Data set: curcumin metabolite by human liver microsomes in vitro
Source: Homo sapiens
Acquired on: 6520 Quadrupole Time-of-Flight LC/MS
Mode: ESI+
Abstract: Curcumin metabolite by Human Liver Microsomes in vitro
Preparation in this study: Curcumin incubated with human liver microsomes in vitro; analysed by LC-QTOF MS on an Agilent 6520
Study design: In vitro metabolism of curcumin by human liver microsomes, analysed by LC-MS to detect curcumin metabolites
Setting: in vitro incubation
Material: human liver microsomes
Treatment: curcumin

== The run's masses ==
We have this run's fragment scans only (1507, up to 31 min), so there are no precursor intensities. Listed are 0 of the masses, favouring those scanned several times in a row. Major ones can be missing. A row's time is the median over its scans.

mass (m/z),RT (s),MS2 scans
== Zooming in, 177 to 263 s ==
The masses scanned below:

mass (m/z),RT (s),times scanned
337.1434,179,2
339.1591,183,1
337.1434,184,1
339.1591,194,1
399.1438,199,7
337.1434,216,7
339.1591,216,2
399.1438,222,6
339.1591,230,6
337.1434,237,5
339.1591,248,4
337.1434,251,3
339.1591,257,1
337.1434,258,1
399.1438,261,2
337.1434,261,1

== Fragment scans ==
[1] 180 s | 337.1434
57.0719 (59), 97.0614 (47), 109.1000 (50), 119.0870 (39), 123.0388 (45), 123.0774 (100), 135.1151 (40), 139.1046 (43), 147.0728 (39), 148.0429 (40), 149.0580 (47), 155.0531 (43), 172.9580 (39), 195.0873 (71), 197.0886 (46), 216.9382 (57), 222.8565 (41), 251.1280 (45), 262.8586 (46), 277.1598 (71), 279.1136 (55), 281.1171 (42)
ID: Best ion formula, uncertain: C21H21O4+. A better scan would help confirm this. Some main peaks are unassigned, so the spectrum may be mixed.

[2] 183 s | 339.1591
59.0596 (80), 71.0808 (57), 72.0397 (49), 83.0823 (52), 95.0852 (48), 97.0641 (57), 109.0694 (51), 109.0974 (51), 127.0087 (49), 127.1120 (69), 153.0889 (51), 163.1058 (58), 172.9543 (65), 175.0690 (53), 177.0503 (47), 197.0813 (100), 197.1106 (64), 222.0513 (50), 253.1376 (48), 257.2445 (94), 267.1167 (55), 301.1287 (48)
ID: Best ion formula, uncertain: C21H23O4+. Some main peaks are unassigned, so the spectrum may be mixed.

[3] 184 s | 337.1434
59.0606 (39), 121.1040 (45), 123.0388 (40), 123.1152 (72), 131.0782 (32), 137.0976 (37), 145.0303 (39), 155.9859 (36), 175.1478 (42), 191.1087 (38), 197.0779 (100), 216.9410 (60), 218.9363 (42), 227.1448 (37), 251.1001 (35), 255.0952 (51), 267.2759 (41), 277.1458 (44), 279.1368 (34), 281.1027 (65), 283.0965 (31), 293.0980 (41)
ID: Best ion formula, uncertain: C21H21O4+. A better scan would help confirm this. Some main peaks are unassigned, so the spectrum may be mixed.

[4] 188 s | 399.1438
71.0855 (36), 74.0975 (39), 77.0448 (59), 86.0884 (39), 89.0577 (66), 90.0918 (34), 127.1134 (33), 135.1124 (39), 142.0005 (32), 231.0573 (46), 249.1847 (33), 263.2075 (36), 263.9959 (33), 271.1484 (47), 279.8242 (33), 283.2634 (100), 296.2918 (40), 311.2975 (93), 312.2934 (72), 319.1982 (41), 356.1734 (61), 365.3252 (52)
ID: By mass alone: 135.1124 C5H15N2O2+, 90.0918 C4H12NO+, 71.0855 C5H11+.

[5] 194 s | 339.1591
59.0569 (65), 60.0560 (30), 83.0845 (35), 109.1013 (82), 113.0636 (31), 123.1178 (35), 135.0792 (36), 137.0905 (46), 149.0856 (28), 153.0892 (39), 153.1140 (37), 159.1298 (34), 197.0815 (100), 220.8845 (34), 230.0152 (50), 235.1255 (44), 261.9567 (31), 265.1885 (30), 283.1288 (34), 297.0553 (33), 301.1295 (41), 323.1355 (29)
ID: By mass alone: 109.1013 C8H13+, 83.0845 C6H11+.

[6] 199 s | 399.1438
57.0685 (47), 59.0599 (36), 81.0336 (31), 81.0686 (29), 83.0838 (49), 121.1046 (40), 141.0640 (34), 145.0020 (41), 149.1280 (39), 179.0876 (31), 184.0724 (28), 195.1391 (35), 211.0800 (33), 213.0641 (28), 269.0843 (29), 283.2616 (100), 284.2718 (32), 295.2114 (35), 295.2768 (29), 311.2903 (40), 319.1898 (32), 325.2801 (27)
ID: By mass alone: 149.1280 C6H17N2O2+, 81.0336 C5H5O+, 59.0599 C2H7N2+.

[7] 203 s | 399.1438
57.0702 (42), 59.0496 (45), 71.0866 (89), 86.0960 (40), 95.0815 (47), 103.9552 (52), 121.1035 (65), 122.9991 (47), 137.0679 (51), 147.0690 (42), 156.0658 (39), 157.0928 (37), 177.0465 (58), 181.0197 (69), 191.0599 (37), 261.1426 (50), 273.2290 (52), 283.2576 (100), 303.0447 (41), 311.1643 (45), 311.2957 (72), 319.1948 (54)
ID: By mass alone: 156.0658 C7H10NO3+, 86.0960 C5H12N+, 59.0496 C3H7O+, 57.0702 C4H9+.

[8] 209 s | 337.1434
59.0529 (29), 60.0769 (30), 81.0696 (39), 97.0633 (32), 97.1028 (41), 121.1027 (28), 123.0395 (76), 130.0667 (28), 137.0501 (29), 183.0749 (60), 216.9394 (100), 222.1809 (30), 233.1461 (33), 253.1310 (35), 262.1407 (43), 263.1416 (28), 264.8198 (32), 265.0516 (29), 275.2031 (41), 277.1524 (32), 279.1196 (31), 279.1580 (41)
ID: Mass differences fit C2H2O3 to 263.1416. By mass alone: 81.0696 C6H9+.

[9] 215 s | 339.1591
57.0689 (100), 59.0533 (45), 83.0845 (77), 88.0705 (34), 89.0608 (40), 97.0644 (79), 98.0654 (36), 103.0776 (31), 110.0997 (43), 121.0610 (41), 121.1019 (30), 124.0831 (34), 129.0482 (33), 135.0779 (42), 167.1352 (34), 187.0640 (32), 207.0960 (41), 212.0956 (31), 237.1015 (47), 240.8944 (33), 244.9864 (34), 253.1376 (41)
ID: Best ion formula, uncertain: C21H23O4+. Some main peaks are unassigned, so the spectrum may be mixed.

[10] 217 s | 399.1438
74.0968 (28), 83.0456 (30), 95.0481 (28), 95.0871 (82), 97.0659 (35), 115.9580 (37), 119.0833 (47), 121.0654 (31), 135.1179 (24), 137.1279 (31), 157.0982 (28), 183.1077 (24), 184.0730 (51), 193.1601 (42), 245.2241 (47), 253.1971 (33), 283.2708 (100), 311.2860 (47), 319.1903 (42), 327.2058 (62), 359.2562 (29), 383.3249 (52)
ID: By mass alone: 121.0654 C8H9O+, 74.0968 C4H12N+.

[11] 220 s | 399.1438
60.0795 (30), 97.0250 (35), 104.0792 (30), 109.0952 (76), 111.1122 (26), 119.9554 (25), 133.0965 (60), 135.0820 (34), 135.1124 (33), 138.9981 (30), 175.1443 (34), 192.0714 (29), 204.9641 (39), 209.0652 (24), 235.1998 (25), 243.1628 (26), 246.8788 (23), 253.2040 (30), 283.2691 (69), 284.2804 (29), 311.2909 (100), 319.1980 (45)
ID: By mass alone: 135.1124 C5H15N2O2+, 133.0965 C5H13N2O2+.

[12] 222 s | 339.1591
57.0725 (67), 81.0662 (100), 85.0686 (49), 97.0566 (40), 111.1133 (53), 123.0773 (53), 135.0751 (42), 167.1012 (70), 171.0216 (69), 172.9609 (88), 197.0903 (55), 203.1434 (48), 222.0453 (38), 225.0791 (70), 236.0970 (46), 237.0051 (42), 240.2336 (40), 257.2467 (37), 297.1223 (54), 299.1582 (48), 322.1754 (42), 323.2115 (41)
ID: Best ion formula, uncertain: C21H23O4+. Some main peaks are unassigned, so the spectrum may be mixed.

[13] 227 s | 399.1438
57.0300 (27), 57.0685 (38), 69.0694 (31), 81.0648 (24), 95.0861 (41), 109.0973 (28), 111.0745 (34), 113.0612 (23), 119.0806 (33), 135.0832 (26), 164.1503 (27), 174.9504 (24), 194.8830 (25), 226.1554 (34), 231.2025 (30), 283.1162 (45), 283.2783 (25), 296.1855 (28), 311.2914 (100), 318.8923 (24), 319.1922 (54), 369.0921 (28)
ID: By mass alone: 119.0806 C4H11N2O2+, 95.0861 C7H11+, 69.0694 C5H9+.

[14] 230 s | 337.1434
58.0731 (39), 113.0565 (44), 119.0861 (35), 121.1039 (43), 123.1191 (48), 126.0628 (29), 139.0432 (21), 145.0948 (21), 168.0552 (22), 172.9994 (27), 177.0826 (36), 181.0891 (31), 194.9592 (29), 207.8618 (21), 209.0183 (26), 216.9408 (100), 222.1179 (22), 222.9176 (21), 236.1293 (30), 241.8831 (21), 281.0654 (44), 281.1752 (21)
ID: By mass alone: 119.0861 C9H11+.

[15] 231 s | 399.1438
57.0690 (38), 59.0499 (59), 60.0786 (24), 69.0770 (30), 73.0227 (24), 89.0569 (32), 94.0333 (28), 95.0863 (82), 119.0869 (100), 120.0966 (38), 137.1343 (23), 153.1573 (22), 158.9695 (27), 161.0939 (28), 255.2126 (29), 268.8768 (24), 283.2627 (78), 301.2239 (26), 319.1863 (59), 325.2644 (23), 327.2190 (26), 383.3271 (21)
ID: Mass differences fit SO3 to 319.1863. By mass alone: 59.0499 C3H7O+, 57.0690 C4H9+.

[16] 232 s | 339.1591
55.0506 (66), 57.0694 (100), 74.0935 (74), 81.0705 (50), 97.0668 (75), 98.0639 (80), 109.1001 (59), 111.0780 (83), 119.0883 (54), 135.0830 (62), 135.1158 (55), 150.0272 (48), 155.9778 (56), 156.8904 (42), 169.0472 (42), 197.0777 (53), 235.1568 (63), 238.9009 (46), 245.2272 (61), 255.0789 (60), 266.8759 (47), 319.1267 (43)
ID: Best ion formula, uncertain: C21H23O4+. Some main peaks are unassigned, so the spectrum may be mixed.

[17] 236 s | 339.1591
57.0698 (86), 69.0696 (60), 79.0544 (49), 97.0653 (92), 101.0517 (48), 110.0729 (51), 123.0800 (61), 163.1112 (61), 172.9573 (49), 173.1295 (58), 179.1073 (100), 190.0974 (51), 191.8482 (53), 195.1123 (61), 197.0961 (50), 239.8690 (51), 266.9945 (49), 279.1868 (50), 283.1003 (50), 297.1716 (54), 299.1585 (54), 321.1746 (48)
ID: Best ion formula, uncertain: C21H23O4+. Some main peaks are unassigned, so the spectrum may be mixed.

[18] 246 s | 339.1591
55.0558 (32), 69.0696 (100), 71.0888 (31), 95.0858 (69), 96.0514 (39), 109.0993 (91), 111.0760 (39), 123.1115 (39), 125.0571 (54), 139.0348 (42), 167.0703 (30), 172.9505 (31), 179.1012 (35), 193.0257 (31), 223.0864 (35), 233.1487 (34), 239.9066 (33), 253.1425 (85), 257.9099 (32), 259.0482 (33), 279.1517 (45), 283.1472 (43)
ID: By mass alone: 95.0858 C7H11+, 69.0696 C5H9+.

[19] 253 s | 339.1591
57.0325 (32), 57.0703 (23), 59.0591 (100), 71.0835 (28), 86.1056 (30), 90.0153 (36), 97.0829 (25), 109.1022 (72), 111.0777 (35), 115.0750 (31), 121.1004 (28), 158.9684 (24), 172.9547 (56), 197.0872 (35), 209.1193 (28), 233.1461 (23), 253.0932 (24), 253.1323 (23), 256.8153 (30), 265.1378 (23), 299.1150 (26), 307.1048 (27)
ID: By mass alone: 121.1004 C9H13+, 57.0703 C4H9+, 57.0325 C3H5O+.

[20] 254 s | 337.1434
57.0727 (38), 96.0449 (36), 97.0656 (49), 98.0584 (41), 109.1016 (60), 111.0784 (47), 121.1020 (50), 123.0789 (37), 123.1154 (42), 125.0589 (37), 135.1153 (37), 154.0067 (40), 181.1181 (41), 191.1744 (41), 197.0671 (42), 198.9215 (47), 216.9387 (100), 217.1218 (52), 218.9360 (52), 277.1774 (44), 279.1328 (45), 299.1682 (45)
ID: By mass alone: 109.1016 C8H13+, 96.0449 C5H6NO+.

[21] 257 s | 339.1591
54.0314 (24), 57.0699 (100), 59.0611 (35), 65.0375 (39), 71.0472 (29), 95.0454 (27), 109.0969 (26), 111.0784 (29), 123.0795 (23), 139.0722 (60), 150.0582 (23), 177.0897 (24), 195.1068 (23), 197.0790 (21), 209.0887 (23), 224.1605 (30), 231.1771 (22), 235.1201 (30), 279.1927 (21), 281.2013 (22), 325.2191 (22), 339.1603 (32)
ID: By mass alone: 59.0611 C2H7N2+, 57.0699 C4H9+.

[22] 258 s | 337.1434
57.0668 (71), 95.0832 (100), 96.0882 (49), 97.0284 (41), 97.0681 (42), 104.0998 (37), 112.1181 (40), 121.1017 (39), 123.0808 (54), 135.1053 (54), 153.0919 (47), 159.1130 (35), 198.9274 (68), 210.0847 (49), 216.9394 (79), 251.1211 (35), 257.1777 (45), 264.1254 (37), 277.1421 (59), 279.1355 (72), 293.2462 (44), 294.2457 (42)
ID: Mass differences fit HPO3 to 257.1777. By mass alone: 121.1017 C9H13+, 97.0284 C5H5O2+.

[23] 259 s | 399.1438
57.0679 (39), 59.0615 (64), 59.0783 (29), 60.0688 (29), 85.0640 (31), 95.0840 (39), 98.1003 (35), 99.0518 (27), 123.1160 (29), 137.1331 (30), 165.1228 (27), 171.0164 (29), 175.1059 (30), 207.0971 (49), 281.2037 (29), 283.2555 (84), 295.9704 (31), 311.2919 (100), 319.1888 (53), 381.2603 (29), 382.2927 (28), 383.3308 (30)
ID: By mass alone: 165.1228 C6H17N2O3+, 123.1160 C9H15+.

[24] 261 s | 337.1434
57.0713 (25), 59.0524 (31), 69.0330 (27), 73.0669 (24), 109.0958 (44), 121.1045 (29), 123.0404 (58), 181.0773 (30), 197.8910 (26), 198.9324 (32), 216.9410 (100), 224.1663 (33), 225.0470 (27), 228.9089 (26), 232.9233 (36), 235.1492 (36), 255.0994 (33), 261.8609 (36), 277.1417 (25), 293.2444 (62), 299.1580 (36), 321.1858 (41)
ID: Unknown.

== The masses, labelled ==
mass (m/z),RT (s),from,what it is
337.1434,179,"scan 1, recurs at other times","tentatively C21H21O4+ (the spectrum may be mixed) (perhaps background, or a peak's tail)"
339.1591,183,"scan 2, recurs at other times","tentatively C21H23O4+ (the spectrum may be mixed) (perhaps background, or a peak's tail)"
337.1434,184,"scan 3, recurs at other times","tentatively C21H21O4+ (the spectrum may be mixed) (perhaps background, or a peak's tail)"
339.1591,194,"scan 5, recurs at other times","no label (perhaps background, or a peak's tail)"
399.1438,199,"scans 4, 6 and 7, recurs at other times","no label (perhaps background, or a peak's tail)"
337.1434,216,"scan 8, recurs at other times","no label (perhaps background, or a peak's tail)"
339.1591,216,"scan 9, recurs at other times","tentatively C21H23O4+ (the spectrum may be mixed) (perhaps background, or a peak's tail)"
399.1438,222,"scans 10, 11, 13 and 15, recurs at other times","no label (perhaps background, or a peak's tail)"
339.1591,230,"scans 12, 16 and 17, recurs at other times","tentatively C21H23O4+ (the spectrum may be mixed) (perhaps background, or a peak's tail)"
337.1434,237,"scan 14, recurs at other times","no label (perhaps background, or a peak's tail)"
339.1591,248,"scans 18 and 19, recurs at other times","no label (perhaps background, or a peak's tail)"
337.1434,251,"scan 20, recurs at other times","no label (perhaps background, or a peak's tail)"
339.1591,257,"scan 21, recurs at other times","no label (perhaps background, or a peak's tail)"
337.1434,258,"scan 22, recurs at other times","no label (perhaps background, or a peak's tail)"
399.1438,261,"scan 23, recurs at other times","no label (perhaps background, or a peak's tail)"
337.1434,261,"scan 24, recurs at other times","no label (perhaps background, or a peak's tail)"